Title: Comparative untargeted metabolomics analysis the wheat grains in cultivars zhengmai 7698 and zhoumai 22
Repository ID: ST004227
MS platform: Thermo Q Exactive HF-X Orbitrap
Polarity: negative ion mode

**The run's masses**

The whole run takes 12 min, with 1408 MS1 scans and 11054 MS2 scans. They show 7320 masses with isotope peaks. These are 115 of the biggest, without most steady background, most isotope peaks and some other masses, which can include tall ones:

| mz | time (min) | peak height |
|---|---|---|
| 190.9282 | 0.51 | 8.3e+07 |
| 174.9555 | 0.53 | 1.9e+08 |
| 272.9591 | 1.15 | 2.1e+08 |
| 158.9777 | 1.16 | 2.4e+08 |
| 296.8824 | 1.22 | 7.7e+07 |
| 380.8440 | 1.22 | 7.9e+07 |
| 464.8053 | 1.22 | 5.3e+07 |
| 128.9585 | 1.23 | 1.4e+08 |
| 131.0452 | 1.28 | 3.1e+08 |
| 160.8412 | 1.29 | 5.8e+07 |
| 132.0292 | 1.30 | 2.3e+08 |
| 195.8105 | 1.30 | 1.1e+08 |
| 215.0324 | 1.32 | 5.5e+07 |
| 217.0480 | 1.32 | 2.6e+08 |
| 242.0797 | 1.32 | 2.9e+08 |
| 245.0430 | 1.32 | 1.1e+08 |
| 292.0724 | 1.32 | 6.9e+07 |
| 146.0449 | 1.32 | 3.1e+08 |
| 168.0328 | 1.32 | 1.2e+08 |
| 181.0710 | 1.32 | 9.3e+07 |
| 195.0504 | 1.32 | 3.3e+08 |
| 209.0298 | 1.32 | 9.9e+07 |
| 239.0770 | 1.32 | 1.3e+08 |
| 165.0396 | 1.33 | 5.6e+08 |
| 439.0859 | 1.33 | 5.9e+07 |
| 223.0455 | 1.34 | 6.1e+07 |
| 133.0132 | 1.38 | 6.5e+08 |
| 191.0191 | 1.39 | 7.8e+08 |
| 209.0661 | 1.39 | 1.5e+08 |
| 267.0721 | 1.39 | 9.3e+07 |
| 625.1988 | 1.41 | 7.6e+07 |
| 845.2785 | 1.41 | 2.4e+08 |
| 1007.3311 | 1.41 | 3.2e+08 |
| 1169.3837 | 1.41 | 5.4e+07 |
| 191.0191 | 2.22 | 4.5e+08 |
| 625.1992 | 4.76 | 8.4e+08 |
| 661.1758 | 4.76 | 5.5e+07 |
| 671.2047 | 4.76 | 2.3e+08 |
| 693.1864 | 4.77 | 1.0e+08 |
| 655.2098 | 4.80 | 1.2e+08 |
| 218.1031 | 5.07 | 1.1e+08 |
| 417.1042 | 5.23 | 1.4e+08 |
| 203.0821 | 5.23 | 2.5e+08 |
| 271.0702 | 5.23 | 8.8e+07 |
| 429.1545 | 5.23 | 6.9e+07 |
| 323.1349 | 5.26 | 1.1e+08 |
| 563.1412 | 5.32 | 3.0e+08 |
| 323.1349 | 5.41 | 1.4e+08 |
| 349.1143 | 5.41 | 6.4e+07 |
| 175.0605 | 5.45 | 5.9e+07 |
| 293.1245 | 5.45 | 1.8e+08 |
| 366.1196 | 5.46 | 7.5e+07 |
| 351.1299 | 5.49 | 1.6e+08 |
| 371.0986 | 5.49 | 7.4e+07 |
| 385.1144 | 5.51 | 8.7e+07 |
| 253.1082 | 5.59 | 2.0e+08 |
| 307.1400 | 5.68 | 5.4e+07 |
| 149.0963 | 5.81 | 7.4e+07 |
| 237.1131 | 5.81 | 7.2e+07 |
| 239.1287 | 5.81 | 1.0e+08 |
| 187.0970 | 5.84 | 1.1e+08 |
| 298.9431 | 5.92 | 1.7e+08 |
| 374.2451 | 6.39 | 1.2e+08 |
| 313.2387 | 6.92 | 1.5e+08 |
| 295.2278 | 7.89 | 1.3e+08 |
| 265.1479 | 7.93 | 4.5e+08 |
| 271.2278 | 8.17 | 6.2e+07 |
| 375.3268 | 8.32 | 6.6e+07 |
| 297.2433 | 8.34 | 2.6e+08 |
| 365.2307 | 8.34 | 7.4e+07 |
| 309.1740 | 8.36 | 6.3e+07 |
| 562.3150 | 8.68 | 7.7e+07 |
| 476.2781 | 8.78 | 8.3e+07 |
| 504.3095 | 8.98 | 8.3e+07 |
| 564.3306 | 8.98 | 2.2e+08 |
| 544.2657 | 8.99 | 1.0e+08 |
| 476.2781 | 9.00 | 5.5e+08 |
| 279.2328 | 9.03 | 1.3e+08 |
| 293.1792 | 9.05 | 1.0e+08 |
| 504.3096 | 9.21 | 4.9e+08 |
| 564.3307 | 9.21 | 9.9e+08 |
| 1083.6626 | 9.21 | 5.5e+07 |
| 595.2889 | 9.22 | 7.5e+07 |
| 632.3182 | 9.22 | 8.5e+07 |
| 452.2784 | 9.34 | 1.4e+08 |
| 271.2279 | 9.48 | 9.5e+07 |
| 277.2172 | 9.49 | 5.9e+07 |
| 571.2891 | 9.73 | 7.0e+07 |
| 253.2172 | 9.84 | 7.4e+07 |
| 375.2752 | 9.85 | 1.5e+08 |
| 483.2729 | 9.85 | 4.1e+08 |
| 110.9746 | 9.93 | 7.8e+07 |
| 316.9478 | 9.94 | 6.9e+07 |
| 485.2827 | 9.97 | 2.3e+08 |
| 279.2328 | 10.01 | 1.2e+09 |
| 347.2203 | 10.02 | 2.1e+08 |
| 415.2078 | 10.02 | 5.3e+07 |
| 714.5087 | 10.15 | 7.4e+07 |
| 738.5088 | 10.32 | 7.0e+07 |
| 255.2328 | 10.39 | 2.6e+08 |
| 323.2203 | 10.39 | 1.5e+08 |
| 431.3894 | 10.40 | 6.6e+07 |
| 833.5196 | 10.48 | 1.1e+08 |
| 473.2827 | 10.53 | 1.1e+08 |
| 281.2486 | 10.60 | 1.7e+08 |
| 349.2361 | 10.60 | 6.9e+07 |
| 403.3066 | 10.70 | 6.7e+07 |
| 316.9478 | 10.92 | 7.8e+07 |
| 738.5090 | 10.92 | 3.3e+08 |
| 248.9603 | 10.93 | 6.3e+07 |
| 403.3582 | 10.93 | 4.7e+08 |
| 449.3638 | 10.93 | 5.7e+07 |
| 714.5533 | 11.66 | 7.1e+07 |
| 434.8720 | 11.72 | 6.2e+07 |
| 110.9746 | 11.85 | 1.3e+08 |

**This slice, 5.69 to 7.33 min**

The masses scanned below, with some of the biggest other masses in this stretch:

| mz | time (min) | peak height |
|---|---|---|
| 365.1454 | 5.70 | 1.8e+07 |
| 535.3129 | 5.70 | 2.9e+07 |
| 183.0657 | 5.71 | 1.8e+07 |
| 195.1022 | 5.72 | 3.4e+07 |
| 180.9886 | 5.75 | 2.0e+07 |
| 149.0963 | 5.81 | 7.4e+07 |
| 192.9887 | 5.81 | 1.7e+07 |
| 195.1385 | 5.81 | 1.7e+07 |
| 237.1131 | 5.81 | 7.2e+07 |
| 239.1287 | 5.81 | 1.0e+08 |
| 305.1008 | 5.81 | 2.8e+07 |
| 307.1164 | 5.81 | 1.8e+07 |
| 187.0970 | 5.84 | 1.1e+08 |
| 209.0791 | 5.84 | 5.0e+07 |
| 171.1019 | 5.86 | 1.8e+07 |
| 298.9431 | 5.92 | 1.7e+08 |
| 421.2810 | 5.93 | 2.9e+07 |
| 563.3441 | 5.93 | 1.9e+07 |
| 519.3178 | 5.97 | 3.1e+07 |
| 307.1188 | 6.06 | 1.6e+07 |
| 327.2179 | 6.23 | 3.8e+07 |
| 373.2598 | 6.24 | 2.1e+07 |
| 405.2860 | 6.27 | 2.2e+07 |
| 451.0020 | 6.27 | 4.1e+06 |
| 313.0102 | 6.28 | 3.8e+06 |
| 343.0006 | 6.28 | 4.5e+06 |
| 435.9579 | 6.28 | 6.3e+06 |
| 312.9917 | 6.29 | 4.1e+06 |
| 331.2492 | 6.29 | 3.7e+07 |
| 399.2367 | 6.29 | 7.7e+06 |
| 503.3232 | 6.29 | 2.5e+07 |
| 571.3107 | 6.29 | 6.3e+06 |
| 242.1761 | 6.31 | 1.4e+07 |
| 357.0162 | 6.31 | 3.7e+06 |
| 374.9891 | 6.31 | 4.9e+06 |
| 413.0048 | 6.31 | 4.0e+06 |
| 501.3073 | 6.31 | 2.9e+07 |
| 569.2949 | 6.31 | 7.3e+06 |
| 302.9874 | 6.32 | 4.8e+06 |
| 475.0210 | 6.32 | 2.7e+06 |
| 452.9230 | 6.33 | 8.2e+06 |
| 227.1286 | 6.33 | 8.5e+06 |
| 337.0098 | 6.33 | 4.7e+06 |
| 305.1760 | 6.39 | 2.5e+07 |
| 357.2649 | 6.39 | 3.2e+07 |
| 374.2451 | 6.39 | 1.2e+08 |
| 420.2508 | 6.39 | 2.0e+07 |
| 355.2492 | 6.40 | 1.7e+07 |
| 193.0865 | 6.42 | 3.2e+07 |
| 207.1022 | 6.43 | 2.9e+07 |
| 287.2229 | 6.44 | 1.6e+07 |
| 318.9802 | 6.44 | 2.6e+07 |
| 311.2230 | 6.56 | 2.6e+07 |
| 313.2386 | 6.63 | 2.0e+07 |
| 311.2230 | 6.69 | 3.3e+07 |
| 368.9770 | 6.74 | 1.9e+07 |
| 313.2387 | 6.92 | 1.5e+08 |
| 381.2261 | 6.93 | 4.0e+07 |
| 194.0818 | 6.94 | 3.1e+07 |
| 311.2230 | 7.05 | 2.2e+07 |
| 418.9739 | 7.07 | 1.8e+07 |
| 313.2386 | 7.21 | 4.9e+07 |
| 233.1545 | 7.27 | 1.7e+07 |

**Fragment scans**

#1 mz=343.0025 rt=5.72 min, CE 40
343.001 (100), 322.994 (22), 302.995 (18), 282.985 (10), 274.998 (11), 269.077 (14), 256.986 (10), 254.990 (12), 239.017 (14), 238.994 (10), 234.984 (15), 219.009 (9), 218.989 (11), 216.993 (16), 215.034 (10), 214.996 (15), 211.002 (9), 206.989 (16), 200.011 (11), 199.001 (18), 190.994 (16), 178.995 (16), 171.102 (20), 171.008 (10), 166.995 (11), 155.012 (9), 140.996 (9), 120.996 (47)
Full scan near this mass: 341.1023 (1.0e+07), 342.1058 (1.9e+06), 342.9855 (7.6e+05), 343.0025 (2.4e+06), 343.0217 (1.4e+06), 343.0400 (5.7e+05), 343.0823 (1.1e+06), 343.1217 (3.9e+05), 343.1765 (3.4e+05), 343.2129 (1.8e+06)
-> Neutral losses: HF to 322.994. The spectrum may be mixed.

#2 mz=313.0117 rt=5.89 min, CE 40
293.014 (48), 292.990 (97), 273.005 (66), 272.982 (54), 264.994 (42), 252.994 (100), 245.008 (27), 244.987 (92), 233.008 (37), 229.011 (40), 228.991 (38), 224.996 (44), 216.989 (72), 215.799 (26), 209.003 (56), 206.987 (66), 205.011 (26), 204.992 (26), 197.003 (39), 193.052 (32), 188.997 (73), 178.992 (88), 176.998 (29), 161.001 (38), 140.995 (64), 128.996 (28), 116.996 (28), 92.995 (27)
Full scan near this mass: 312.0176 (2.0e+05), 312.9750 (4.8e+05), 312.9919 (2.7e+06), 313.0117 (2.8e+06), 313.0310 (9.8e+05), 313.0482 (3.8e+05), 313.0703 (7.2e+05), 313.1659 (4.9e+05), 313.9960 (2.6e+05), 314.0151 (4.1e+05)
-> Likely metal adduct ion. Estimated probability 0.51. The spectrum may be mixed.

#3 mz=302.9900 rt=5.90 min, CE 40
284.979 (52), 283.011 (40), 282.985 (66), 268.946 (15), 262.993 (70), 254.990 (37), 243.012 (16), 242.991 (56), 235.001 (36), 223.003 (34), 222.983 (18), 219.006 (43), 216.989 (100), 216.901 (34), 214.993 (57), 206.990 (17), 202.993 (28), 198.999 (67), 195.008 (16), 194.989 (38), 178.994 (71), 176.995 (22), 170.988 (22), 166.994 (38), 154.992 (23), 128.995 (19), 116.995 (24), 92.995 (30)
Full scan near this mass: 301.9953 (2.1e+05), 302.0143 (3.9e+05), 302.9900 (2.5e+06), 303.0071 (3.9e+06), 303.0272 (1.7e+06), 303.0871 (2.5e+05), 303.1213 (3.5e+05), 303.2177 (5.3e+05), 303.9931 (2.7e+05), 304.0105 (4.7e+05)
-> Neutral losses: C3H2O3 to 216.989. Formula candidates: C9H3F3N4O3P-, score 0.28. The spectrum may be mixed.

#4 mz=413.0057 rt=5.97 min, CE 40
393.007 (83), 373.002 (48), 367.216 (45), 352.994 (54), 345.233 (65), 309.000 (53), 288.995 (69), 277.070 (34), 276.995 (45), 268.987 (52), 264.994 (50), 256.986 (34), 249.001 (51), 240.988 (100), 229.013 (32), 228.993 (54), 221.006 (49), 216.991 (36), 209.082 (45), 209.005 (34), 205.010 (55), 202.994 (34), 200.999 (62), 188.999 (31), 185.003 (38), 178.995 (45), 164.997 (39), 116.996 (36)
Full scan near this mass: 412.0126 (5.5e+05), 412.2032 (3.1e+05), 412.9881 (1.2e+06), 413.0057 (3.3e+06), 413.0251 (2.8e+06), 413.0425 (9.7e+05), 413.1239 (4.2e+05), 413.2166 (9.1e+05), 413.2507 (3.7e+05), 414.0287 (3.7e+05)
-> Likely metal adduct ion. Estimated probability 0.52. The spectrum may be mixed.

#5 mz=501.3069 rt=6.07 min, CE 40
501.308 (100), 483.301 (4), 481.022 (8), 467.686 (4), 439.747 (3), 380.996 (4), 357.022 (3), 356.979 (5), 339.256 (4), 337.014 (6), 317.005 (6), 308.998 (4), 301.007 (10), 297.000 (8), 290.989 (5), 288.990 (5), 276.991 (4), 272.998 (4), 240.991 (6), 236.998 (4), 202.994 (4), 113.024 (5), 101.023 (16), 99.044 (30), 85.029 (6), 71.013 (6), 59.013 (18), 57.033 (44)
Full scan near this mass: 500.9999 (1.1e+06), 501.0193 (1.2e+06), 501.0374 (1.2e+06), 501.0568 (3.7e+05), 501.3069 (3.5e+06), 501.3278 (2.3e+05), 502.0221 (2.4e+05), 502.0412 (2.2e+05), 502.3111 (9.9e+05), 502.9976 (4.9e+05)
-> Not annotated. The spectrum may be mixed.

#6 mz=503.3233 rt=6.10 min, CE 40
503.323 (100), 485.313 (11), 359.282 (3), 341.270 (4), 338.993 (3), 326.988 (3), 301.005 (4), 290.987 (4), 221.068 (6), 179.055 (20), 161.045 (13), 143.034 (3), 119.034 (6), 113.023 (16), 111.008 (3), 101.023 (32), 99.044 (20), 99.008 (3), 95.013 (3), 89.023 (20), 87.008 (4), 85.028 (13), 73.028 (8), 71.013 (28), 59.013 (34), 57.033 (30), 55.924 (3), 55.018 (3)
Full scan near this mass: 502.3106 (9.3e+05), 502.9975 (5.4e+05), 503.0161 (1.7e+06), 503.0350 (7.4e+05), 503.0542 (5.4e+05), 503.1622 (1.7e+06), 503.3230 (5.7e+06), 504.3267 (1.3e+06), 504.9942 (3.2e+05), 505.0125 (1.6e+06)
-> Formula candidates: C27H43N4O5-, score 0.25. The spectrum may be mixed.

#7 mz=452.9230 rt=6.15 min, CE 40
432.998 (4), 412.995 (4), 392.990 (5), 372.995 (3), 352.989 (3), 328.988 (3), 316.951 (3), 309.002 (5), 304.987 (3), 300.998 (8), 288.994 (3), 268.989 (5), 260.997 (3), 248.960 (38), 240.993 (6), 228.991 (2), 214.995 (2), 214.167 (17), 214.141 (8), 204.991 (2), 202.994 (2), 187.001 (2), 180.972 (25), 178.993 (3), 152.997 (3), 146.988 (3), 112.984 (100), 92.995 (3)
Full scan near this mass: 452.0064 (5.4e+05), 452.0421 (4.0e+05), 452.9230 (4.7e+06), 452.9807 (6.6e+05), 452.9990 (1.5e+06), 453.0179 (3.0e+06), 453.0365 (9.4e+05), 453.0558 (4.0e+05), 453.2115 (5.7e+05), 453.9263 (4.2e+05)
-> Likely salt cluster ion: C7H7O14Na6-. A better scan would help confirm this. Estimated probability 0.89. The spectrum may be mixed.

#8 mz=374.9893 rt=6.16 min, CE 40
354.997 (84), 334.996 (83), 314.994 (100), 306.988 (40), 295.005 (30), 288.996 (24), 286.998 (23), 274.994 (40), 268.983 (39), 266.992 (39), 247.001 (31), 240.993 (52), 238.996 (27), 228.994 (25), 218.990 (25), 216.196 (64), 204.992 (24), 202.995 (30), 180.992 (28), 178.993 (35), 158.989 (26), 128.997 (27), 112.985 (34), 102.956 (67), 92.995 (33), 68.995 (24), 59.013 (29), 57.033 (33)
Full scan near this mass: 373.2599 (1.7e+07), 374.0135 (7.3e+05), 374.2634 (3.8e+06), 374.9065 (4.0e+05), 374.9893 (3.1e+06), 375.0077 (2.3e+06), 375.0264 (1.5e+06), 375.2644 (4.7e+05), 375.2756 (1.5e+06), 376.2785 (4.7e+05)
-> No annotation. The spectrum may be mixed.

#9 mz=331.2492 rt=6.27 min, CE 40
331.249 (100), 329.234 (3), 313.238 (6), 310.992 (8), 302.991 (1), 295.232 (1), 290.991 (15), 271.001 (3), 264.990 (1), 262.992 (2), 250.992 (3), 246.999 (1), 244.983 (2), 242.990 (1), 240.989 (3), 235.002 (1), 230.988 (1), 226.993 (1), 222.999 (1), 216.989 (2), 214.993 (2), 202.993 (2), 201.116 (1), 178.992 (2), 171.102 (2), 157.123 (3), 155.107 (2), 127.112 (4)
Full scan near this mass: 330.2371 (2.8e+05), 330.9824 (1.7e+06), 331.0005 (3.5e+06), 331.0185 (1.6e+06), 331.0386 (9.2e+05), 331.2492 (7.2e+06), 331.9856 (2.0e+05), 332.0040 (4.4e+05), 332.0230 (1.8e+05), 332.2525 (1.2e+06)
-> No confident match or formula. The spectrum may be mixed.

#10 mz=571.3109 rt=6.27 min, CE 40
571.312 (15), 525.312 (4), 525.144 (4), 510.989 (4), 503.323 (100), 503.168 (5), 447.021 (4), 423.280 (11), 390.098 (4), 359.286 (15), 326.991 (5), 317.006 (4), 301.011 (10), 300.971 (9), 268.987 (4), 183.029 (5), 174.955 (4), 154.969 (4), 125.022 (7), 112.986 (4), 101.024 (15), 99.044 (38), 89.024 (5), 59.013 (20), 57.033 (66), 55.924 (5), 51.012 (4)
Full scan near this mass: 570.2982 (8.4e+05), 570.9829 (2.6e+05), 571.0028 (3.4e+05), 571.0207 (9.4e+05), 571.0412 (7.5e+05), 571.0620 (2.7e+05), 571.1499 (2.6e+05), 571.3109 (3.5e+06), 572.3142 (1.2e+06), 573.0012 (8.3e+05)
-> Ion formula probably C27H48NaO11-. This ion alone may not settle the call. Estimated probability 0.56.

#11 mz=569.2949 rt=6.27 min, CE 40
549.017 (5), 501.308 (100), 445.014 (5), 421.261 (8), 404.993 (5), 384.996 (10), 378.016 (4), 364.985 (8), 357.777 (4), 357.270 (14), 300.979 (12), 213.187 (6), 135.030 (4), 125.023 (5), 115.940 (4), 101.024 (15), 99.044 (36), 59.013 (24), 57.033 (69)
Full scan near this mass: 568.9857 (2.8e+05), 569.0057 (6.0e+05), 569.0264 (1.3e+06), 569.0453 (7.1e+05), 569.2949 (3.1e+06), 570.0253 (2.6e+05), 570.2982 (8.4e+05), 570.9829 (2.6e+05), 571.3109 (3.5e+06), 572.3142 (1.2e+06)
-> Likely formula C26H46O9 ([M-H+HCOONa]-, ion C27H46NaO11-). This ion alone may not settle the call. Estimated probability 0.74. The spectrum may be mixed.

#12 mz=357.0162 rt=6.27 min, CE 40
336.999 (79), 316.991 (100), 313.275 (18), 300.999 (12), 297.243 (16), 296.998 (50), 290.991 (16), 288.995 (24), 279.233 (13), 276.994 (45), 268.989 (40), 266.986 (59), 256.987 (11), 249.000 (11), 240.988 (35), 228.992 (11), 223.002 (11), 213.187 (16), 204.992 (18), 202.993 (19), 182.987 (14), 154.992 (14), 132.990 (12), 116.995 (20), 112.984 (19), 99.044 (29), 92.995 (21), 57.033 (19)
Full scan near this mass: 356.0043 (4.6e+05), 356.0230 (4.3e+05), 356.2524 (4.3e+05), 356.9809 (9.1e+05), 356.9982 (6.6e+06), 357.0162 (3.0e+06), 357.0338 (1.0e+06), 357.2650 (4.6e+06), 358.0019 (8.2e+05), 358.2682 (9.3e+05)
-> No confident match or formula. The spectrum may be mixed.

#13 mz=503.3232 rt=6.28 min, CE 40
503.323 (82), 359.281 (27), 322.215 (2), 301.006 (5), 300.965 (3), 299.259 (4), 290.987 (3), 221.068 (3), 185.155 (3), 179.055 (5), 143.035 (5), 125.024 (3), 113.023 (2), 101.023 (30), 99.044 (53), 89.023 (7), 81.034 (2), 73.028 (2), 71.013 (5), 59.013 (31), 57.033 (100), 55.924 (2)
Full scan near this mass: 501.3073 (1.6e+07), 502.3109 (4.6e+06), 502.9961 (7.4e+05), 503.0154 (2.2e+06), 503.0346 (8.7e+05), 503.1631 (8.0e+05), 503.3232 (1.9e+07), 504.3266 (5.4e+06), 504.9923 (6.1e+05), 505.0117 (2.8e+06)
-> Unknown.

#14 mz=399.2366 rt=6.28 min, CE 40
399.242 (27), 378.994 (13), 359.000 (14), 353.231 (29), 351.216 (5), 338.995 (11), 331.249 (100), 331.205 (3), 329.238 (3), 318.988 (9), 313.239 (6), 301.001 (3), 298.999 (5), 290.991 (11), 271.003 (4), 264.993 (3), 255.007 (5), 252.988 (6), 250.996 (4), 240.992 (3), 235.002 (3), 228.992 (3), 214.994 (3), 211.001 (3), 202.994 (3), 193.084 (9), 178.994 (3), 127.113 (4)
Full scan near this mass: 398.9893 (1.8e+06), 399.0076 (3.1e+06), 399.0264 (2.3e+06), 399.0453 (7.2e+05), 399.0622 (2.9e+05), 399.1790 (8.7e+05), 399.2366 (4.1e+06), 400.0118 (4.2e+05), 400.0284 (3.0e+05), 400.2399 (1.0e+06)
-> Ion formula probably C19H36NaO7-. This ion alone may not settle the call. The spectrum may be mixed.

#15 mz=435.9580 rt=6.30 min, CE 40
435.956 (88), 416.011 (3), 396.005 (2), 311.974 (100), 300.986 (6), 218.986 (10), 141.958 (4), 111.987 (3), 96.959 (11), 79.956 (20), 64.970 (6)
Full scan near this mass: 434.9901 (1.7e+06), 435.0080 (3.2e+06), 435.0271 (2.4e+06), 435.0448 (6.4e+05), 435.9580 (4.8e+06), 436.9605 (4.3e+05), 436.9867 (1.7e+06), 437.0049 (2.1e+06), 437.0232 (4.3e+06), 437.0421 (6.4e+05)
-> Likely inorganic or metal-containing ion. Estimated probability 0.80.

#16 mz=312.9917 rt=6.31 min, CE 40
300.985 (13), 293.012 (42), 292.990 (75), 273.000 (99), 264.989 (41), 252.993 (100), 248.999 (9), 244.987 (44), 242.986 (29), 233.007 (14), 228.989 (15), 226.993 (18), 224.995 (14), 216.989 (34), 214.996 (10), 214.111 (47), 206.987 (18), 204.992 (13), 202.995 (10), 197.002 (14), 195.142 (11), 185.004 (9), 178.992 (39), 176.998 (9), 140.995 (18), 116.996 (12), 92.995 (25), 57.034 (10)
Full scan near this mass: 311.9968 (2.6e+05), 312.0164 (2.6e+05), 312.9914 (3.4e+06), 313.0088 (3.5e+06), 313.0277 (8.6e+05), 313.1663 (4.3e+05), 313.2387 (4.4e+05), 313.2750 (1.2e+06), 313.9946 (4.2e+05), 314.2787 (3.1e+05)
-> Not annotated. The spectrum may be mixed.

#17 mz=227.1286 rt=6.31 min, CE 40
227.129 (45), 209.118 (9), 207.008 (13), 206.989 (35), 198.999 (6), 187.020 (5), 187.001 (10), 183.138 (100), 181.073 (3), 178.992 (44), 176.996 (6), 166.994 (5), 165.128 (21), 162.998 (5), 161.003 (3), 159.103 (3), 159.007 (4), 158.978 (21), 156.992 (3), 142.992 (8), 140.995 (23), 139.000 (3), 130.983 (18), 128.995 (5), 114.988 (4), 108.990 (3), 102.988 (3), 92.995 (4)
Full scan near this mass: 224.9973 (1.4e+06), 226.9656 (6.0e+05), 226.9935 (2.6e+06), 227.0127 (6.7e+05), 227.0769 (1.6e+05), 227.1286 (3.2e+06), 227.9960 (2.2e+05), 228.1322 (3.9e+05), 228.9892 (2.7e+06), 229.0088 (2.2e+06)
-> Neutral losses: CO2 to 183.138. Peaks explained: 183.138 C11H19O2-, 165.128 C11H17O-. Likely formula C12H20O4 ([M-H]-, ion C12H19O4-). The spectrum may be mixed.

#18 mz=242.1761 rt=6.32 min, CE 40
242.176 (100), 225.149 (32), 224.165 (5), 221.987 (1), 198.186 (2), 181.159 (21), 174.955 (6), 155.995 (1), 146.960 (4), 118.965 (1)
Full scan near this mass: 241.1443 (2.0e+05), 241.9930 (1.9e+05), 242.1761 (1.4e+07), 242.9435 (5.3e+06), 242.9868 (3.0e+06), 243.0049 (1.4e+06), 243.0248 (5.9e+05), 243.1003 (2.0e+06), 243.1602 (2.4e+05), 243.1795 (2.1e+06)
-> Neutral losses: NH3 to 225.149, H2O to 224.165. Assigned ions: 224.165 C13H22NO2-, 181.159 C12H21O-. Likely formula C13H25NO3 ([M-H]-, ion C13H24NO3-).

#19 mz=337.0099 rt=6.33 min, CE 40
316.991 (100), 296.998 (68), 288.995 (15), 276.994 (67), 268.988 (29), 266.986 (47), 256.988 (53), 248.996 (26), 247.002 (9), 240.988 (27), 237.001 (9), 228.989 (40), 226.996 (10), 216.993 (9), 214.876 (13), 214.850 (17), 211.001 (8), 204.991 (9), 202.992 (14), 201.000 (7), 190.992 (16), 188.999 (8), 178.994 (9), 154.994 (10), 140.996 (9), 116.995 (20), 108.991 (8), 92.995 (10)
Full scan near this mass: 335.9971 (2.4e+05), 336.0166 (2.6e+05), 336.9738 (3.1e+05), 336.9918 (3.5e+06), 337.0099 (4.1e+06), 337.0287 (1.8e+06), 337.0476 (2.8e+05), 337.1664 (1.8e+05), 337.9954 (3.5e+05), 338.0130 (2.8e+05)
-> Likely metal adduct ion. Estimated probability 0.53. The spectrum may be mixed.

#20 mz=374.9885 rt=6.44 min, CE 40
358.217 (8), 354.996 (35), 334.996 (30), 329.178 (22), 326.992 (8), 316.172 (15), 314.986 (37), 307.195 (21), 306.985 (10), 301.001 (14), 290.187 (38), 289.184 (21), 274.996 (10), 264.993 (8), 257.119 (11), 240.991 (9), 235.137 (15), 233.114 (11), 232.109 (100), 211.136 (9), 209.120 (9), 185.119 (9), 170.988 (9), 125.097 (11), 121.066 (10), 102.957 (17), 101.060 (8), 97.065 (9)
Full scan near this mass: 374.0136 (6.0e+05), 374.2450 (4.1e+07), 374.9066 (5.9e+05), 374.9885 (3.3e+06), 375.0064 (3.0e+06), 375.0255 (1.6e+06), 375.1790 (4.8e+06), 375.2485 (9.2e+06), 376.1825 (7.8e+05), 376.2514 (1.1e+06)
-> Unassigned. The spectrum may be mixed.

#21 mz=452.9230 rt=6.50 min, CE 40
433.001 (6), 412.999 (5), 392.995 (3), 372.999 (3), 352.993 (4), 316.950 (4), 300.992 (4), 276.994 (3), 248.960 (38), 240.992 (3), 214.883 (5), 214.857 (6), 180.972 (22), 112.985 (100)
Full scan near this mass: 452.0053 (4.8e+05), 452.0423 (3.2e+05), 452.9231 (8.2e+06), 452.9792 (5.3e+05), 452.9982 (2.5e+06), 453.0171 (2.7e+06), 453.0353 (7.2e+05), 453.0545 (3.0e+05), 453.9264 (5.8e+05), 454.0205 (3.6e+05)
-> Likely salt cluster ion: C7H7O14Na6-. Estimated probability 0.91.

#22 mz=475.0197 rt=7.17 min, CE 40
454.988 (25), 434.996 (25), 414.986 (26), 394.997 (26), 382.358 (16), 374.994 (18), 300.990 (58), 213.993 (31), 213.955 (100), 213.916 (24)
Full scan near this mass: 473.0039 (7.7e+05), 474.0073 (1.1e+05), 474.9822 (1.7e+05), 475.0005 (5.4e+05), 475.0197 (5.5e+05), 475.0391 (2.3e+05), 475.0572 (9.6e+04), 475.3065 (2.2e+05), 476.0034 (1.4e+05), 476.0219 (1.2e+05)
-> Ion formula probably C18H12Cl2F3N4O4-. Estimated probability 0.41. The spectrum may be mixed.

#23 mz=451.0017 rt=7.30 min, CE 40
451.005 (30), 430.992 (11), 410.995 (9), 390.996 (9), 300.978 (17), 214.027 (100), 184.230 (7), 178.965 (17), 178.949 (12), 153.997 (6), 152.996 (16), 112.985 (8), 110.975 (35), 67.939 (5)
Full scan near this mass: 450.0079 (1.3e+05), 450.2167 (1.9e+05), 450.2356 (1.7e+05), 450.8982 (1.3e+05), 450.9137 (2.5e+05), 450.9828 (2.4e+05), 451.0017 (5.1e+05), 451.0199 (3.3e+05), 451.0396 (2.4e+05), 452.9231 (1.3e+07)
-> Likely inorganic or metal-containing ion. A better scan would help confirm this. Estimated probability 0.78. The spectrum may be mixed.

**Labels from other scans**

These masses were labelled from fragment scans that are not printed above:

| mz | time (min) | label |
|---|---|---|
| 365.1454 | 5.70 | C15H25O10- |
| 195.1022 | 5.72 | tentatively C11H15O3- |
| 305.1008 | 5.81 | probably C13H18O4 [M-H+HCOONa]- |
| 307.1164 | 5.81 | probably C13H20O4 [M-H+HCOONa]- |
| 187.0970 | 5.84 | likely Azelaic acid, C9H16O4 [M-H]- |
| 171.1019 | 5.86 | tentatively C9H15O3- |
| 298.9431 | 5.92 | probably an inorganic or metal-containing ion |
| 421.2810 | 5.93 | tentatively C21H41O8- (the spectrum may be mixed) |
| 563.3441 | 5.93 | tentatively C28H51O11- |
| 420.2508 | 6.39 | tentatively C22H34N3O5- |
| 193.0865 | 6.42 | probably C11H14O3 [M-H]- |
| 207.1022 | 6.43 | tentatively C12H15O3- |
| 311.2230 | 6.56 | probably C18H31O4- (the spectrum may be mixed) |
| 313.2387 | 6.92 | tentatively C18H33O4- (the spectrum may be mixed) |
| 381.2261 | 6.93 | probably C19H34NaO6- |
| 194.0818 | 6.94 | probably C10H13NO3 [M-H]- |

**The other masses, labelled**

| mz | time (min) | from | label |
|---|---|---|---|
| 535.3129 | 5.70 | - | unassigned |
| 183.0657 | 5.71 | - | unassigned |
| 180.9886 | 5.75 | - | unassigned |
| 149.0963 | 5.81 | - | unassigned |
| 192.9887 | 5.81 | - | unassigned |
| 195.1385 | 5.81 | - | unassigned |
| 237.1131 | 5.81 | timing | probably [M-H]- of the molecule that gives 305.1008 (C13H18O4) |
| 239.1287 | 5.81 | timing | probably [M-H]- of the molecule that gives 307.1164 (C13H20O4) |
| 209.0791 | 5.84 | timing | probably [M+Na-2H]- of the molecule that gives 187.0970 (likely Azelaic acid) |
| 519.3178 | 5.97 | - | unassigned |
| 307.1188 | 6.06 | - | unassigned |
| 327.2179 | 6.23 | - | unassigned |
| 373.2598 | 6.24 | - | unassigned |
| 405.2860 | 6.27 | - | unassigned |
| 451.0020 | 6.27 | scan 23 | probably an inorganic or metal-containing ion |
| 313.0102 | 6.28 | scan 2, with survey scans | probably an isotope peak of 311.0130 |
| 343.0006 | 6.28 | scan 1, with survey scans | probably an isotope peak of 341.0041 |
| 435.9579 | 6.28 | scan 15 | probably an inorganic or metal-containing ion |
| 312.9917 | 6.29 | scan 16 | unassigned |
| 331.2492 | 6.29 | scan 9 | unassigned |
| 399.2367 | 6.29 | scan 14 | tentatively C19H36NaO7- (the spectrum may be mixed) |
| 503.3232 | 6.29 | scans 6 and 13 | unassigned |
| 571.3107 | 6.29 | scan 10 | tentatively C27H48NaO11- |
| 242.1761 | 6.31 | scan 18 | probably C13H25NO3 [M-H]- |
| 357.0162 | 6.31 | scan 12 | unassigned |
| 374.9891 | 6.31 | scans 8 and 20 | unassigned |
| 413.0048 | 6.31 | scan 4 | probably a metal adduct ion |
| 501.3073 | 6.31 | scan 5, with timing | probably [M-H]- of the molecule that gives 569.2949 (C26H46O9) |
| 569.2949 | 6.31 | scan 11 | probably C26H46O9 [M-H+HCOONa]- (the spectrum may be mixed) |
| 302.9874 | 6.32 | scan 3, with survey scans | probably an isotope peak of 300.9917 |
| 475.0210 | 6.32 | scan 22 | tentatively C18H12Cl2F3N4O4- (the spectrum may be mixed) |
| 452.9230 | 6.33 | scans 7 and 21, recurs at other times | probably a salt cluster ion (perhaps background, or a peak's tail) |
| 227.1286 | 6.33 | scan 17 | probably C12H20O4 [M-H]- (the spectrum may be mixed) |
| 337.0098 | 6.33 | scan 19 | probably a metal adduct ion |
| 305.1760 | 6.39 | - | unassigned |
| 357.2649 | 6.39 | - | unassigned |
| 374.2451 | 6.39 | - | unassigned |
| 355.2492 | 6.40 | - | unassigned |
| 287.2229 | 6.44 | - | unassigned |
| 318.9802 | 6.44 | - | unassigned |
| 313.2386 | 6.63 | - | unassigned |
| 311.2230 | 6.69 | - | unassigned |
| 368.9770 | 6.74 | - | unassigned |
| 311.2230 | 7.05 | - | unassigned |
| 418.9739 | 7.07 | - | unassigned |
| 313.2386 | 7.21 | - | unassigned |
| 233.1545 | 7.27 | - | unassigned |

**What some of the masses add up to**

- At 5.81 min, 2 masses probably come from one molecule, C13H18O4: 305.1008 [M-H+HCOONa]- and 237.1131 [M-H]-.
- At 5.81 min, 2 masses probably come from one molecule, C13H20O4: 307.1164 [M-H+HCOONa]- and 239.1287 [M-H]-.
- At 5.84 min, 2 masses probably come from one molecule, likely Azelaic acid (C9H16O4): 187.0970 [M-H]- and 209.0791 [M+Na-2H]-.
- At 6.31 min, 2 masses probably come from one molecule, C26H46O9: 569.2949 [M-H+HCOONa]- and 501.3073 [M-H]-.